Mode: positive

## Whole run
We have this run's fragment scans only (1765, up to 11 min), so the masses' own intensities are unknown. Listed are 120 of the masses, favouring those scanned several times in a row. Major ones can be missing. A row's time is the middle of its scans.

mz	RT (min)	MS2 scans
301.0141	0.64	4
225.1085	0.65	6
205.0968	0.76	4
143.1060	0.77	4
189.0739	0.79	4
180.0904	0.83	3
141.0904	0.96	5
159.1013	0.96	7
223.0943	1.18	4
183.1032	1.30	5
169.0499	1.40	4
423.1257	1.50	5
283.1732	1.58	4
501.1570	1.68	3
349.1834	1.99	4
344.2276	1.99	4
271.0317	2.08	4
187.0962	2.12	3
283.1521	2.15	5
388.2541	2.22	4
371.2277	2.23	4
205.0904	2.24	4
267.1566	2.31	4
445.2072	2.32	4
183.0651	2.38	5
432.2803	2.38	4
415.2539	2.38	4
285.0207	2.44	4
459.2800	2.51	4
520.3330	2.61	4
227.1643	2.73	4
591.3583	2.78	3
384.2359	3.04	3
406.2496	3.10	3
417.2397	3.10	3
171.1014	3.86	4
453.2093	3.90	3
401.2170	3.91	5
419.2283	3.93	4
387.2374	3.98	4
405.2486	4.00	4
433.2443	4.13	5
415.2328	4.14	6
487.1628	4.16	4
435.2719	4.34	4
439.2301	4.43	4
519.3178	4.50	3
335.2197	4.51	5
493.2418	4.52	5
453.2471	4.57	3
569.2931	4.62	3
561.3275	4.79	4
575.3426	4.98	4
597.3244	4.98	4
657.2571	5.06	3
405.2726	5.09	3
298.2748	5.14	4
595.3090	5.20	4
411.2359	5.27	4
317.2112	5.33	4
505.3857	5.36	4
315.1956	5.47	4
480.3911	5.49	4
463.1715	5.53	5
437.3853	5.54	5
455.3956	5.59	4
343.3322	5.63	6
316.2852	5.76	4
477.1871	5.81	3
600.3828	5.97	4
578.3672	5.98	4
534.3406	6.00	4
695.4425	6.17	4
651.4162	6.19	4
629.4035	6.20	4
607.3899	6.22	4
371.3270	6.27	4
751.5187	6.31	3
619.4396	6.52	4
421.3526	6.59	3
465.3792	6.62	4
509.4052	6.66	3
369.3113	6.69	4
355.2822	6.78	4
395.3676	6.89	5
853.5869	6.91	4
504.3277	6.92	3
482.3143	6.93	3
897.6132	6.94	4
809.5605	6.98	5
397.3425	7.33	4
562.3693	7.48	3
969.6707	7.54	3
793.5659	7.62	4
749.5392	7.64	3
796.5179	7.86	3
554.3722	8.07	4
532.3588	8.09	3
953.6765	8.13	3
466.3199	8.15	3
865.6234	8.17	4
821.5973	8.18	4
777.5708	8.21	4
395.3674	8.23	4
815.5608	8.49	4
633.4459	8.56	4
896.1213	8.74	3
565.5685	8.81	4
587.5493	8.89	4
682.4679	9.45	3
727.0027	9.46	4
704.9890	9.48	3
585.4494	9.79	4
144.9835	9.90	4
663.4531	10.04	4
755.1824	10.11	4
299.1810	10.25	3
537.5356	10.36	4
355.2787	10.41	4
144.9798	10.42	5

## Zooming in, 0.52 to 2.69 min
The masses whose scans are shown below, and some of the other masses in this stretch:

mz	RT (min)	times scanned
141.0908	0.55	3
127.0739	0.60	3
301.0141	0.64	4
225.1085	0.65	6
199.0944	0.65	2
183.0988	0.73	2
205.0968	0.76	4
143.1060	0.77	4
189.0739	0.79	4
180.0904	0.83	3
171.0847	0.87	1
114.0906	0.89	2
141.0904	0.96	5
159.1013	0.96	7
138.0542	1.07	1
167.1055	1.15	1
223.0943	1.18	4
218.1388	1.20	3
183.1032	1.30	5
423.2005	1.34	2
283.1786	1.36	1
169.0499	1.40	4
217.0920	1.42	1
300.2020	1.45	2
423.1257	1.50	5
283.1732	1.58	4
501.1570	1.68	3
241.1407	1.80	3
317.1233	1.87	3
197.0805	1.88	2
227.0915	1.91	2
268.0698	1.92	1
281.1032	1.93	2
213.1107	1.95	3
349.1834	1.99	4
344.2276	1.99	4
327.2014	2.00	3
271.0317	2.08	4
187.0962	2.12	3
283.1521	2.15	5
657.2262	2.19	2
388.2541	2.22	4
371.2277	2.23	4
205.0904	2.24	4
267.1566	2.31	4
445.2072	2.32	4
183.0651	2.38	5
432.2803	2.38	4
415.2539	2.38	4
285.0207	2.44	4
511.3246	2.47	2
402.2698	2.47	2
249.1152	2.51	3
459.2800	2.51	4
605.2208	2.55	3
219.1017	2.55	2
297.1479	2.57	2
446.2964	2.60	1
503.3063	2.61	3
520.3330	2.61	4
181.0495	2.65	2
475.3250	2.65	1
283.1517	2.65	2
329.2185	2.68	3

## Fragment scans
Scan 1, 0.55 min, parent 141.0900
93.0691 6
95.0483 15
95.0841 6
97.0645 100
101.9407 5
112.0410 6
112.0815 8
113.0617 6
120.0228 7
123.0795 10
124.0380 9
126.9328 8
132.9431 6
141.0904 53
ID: Neutral losses: C2H6O to 95.0483. Fragments with one fitting formula: 97.0645 C6H9O+, 93.0691 C7H9+.

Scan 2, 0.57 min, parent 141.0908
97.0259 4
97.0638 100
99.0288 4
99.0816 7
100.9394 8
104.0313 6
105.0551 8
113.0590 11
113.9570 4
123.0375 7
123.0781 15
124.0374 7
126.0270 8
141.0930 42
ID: The ion is C8H13O2+. A better scan would help confirm this. Confidence 0.95.
Peaks:
  97.0638 C6H9O+ loss of C2H4O
  113.0590 C6H9O2+ loss of C2H4

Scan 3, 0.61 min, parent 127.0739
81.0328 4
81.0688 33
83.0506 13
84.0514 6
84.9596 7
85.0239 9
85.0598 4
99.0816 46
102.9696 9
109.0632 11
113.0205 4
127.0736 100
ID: Neutral losses: H2O to 109.0632, CH2O2 to 81.0688.

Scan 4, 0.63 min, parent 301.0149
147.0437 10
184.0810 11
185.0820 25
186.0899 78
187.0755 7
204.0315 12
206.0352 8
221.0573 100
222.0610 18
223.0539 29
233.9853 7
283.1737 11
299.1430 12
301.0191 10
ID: Neutral losses: SO3 to 221.0573.

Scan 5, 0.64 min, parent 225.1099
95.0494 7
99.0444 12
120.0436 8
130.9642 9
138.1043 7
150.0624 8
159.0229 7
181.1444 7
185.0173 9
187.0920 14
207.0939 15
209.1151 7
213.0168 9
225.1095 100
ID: Tentative composition C10H18NaO4+. The call may need more than this one scan.

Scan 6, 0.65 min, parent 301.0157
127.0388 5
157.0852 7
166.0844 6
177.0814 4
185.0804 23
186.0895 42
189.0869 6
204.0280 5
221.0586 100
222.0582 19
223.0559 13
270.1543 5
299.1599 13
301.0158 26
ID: Neutral losses: SO3 to 221.0586.

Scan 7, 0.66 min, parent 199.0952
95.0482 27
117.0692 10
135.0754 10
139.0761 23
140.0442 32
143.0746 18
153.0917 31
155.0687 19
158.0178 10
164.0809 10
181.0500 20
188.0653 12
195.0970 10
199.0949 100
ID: Tentative composition C8H16NaO4+. A better scan would help confirm this.

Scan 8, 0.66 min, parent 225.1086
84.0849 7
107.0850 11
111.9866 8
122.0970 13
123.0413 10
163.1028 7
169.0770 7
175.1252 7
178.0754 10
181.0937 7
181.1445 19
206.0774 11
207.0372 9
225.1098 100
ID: No confident match or formula.

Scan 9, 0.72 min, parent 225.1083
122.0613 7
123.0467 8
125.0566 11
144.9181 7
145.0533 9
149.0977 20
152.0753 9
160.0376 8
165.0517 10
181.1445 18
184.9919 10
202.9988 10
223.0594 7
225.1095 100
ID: Unknown.

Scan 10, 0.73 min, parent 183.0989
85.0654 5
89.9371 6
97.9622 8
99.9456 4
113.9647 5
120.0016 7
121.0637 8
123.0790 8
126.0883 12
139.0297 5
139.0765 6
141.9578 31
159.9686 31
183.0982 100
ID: Reads as inorganic or metal-containing ion. A better scan would help confirm this. Confidence 0.78.

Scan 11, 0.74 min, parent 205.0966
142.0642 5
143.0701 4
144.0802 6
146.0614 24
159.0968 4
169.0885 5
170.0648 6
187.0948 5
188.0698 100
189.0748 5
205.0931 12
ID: Ion C11H13N2O2+, likely [M+H]+ of C11H12N2O2; structure open. A better scan would help confirm this. Confidence 0.92.
Peaks:
  142.0642 C10H8N+ loss of CH5NO2
  144.0802 C10H10N+ loss of CH3NO2
  188.0698 C11H10NO2+ loss of NH3
Candidates for C11H12N2O2 [M+H]+, with the chance of each:
  2-(1H-indol-3-ylmethylamino)acetic acid, O=C(O)CNCc1c[nH]c2ccccc12 47%
  Tryptophan, NC(Cc1c[nH]c2ccccc12)C(=O)O 13%
  none of these 40%

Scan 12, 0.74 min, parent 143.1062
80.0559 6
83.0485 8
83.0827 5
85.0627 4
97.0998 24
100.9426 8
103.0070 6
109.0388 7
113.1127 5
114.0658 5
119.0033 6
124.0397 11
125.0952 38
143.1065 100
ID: Ion C8H15O2+, likely [M+H]+ of C8H14O2; structure open.

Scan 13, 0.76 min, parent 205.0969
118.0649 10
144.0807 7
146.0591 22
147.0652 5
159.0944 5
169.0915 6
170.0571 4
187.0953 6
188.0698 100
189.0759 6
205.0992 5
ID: Ion C11H13N2O2+, likely [M+H]+ of C11H12N2O2; structure open. A better scan would help confirm this. Confidence 0.84.
Peaks:
  118.0649 C8H8N+ loss of C3H5NO2
  144.0807 C10H10N+ loss of CH3NO2
  146.0591 C9H8NO+ loss of C2H5NO
  188.0698 C11H10NO2+ loss of NH3
  205.0992 C11H13N2O2+ precursor
Candidates for C11H12N2O2 [M+H]+, with the chance of each:
  2-(1H-indol-3-ylmethylamino)acetic acid, O=C(O)CNCc1c[nH]c2ccccc12 19%
  Tryptophan, NC(Cc1c[nH]c2ccccc12)C(=O)O 12%
  none of these 69%

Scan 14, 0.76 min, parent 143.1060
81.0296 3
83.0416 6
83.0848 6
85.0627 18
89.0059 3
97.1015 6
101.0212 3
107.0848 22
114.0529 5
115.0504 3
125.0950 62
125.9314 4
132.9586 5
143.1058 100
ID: Ion C8H15O2+, likely [M+H]+ of C8H14O2; structure open. A better scan would help confirm this. Confidence 0.73.
Peaks:
  83.0848 C6H11+ loss of C2H4O2
  97.1015 C7H13+ loss of CH2O2
  107.0848 C8H11+ loss of 2 H2O
  125.0950 C8H13O+ loss of H2O
  143.1058 C8H15O2+ precursor

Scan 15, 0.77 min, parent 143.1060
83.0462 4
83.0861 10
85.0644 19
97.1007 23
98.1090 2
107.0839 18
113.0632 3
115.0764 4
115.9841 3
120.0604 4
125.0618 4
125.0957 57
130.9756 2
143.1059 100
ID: Ion C8H15O2+, likely [M+H]+ of C8H14O2; structure open. A better scan would help confirm this. Confidence 0.88.
Peaks:
  83.0861 C6H11+ loss of C2H4O2
  85.0644 C5H9O+ loss of C3H6O
  97.1007 C7H13+ loss of CH2O2
  125.0957 C8H13O+ loss of H2O
  143.1059 C8H15O2+ precursor
Candidates for C8H14O2 [M+H]+, with the chance of each:
  gamma-Octanolactone, CCCCC1CCC(=O)O1 8%
  3,6-Octanedione, CCC(=O)CCC(=O)CC 3%
  6-methylheptane-2,5-dione, CC(=O)CCC(=O)C(C)C 3%
  3-methylheptane-2,6-dione, CC(=O)CCC(C)C(C)=O 3%
  2,5-Octanedione, CCCC(=O)CCC(C)=O 3%
  none of these 80%

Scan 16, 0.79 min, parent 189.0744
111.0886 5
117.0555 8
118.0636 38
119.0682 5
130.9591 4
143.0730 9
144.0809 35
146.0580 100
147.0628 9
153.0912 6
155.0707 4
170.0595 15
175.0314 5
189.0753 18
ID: Not annotated.

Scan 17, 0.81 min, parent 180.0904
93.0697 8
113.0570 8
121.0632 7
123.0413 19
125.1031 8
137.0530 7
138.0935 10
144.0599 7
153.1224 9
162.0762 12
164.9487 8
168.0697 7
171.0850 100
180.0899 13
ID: No confident match or formula.

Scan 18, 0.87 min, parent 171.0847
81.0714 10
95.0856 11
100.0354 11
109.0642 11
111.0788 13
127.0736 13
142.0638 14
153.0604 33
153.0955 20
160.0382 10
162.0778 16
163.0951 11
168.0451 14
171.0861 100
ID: Fragments with one fitting formula: 95.0856 C7H11+.

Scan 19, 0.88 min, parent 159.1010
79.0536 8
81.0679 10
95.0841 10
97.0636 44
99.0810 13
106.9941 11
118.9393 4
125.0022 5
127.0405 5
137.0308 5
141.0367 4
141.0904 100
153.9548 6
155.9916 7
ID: Ion C8H15O3+, likely [M+H]+ of C8H14O3; structure open. A better scan would help confirm this. Confidence 0.81.
Peaks:
  79.0536 C6H7+
  99.0810 C6H11O+ loss of C2H4O2
  141.0904 C8H13O2+ loss of H2O

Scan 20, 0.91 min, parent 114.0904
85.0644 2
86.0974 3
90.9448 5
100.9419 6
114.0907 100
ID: Reads as inorganic or metal-containing ion. A better scan would help confirm this. Confidence 0.77.

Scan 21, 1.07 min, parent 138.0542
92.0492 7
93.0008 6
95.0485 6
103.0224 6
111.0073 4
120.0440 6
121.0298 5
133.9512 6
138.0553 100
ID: Tentative composition C7H8NO2+. A better scan would help confirm this.

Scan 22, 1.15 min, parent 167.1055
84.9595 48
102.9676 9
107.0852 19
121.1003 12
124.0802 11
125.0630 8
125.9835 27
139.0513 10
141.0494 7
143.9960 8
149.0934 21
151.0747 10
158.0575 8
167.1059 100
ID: Neutral losses: CH2O2 to 121.1003, C2H4O2 to 107.0852. Fragments with one fitting formula: 121.1003 C9H13+, 107.0852 C8H11+.

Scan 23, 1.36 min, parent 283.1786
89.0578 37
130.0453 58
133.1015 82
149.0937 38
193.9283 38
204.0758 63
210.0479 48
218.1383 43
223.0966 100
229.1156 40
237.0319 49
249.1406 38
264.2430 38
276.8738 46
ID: Fragments with one fitting formula: 133.1015 C10H13+.

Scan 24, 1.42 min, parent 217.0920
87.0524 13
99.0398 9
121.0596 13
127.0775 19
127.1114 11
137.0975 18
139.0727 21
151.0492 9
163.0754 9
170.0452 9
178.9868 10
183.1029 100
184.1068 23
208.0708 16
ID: Neutral losses: H2S to 183.1029.

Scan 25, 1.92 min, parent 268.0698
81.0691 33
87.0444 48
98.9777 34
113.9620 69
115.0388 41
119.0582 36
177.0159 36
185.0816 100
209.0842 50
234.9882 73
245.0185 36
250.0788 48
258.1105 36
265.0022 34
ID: Fragments with one fitting formula: 115.0388 C5H7O3+, 87.0444 C4H7O2+, 81.0691 C6H9+.

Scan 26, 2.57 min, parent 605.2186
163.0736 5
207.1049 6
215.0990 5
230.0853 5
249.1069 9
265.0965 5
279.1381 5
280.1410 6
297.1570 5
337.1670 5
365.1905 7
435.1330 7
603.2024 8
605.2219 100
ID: Tentative composition C28H38NaO13+. A better scan would help confirm this.

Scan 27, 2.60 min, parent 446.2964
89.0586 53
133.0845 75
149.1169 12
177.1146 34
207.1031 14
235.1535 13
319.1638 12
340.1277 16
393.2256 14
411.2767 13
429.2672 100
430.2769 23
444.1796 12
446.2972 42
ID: Tentative composition C19H44NO10+. Another ion of the same compound would help confirm this.

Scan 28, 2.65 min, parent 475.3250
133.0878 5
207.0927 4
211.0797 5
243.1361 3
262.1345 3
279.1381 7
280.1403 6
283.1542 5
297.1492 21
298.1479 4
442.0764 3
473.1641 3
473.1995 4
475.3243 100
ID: The ion is C24H44N4NaO4+. Another ion of the same compound would help confirm this.

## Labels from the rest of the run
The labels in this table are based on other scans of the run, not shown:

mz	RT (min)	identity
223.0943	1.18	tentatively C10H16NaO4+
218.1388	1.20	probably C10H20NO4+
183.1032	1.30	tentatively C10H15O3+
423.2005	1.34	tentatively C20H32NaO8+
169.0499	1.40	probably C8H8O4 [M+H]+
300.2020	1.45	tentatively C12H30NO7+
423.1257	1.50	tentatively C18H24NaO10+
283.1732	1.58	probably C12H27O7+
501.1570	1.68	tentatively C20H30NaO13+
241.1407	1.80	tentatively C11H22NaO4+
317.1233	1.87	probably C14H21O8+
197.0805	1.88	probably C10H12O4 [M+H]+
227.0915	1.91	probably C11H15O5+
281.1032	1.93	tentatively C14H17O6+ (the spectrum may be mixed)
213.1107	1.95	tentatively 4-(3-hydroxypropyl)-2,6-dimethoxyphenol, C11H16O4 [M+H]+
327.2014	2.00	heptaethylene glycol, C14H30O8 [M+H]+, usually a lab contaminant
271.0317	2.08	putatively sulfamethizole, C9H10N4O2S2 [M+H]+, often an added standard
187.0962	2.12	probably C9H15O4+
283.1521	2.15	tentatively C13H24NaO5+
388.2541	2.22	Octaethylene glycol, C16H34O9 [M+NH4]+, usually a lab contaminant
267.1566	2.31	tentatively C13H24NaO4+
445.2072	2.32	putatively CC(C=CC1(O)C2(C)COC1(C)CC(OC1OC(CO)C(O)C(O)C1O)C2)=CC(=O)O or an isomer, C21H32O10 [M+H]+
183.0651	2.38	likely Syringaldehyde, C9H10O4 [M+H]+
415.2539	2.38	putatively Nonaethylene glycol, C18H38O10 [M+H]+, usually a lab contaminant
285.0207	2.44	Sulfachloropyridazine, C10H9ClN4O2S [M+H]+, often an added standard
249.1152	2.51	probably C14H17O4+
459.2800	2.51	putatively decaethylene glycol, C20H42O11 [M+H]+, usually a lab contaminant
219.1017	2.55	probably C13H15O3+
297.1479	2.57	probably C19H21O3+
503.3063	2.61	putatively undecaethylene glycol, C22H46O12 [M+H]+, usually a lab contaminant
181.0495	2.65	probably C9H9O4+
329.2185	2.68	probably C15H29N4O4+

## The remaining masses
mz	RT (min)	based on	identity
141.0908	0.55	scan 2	probably C8H13O2+
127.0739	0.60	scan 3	unassigned
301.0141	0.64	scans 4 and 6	unassigned
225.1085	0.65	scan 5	tentatively C10H18NaO4+
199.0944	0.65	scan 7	tentatively C8H16NaO4+
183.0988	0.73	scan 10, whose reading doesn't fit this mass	unassigned
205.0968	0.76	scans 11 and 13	probably C11H12N2O2 [M+H]+
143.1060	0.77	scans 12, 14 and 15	probably C8H14O2 [M+H]+
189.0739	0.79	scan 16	unassigned
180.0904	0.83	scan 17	unassigned
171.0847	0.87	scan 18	unassigned
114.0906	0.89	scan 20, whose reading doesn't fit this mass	unassigned
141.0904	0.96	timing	probably [M+H-H2O]+ of the molecule that gives 159.1013 (C8H14O3)
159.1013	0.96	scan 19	probably C8H14O3 [M+H]+
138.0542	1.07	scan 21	tentatively C7H8NO2+
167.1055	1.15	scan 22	unassigned
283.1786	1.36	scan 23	unassigned
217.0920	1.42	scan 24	unassigned
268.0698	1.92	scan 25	unassigned
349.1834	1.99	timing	probably [M+Na]+ of the molecule that gives 327.2014 (heptaethylene glycol), usually a lab contaminant
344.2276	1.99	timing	probably [M+NH4]+ of the molecule that gives 327.2014 (heptaethylene glycol), usually a lab contaminant
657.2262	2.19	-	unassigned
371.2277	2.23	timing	probably [M+H]+ of the molecule that gives 388.2541 (Octaethylene glycol), usually a lab contaminant
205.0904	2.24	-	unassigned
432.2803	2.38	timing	probably [M+NH4]+ of the molecule that gives 415.2539 (putatively Nonaethylene glycol), usually a lab contaminant
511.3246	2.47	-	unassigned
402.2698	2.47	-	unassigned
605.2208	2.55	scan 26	tentatively C28H38NaO13+
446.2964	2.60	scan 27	tentatively C19H44NO10+
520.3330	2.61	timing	probably [M+NH4]+ of the molecule that gives 503.3063 (putatively undecaethylene glycol), usually a lab contaminant
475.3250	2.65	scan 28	probably C24H44N4NaO4+
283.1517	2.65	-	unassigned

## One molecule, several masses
- At 0.96 min, 2 masses probably come from one molecule, C8H14O3: 159.1013 [M+H]+ and 141.0904 [M+H-H2O]+.
- At 2.00 min, 3 masses probably come from one molecule, heptaethylene glycol (C14H30O8), usually a lab contaminant: 327.2014 [M+H]+, 349.1834 [M+Na]+ and 344.2276 [M+NH4]+.
- At 2.22 min, 2 masses probably come from one molecule, Octaethylene glycol (C16H34O9), usually a lab contaminant: 388.2541 [M+NH4]+ and 371.2277 [M+H]+.
- At 2.38 min, 2 masses probably come from one molecule, putatively Nonaethylene glycol (C18H38O10), usually a lab contaminant: 415.2539 [M+H]+ and 432.2803 [M+NH4]+.
- At 2.61 min, 2 masses probably come from one molecule, putatively undecaethylene glycol (C22H46O12), usually a lab contaminant: 503.3063 [M+H]+ and 520.3330 [M+NH4]+.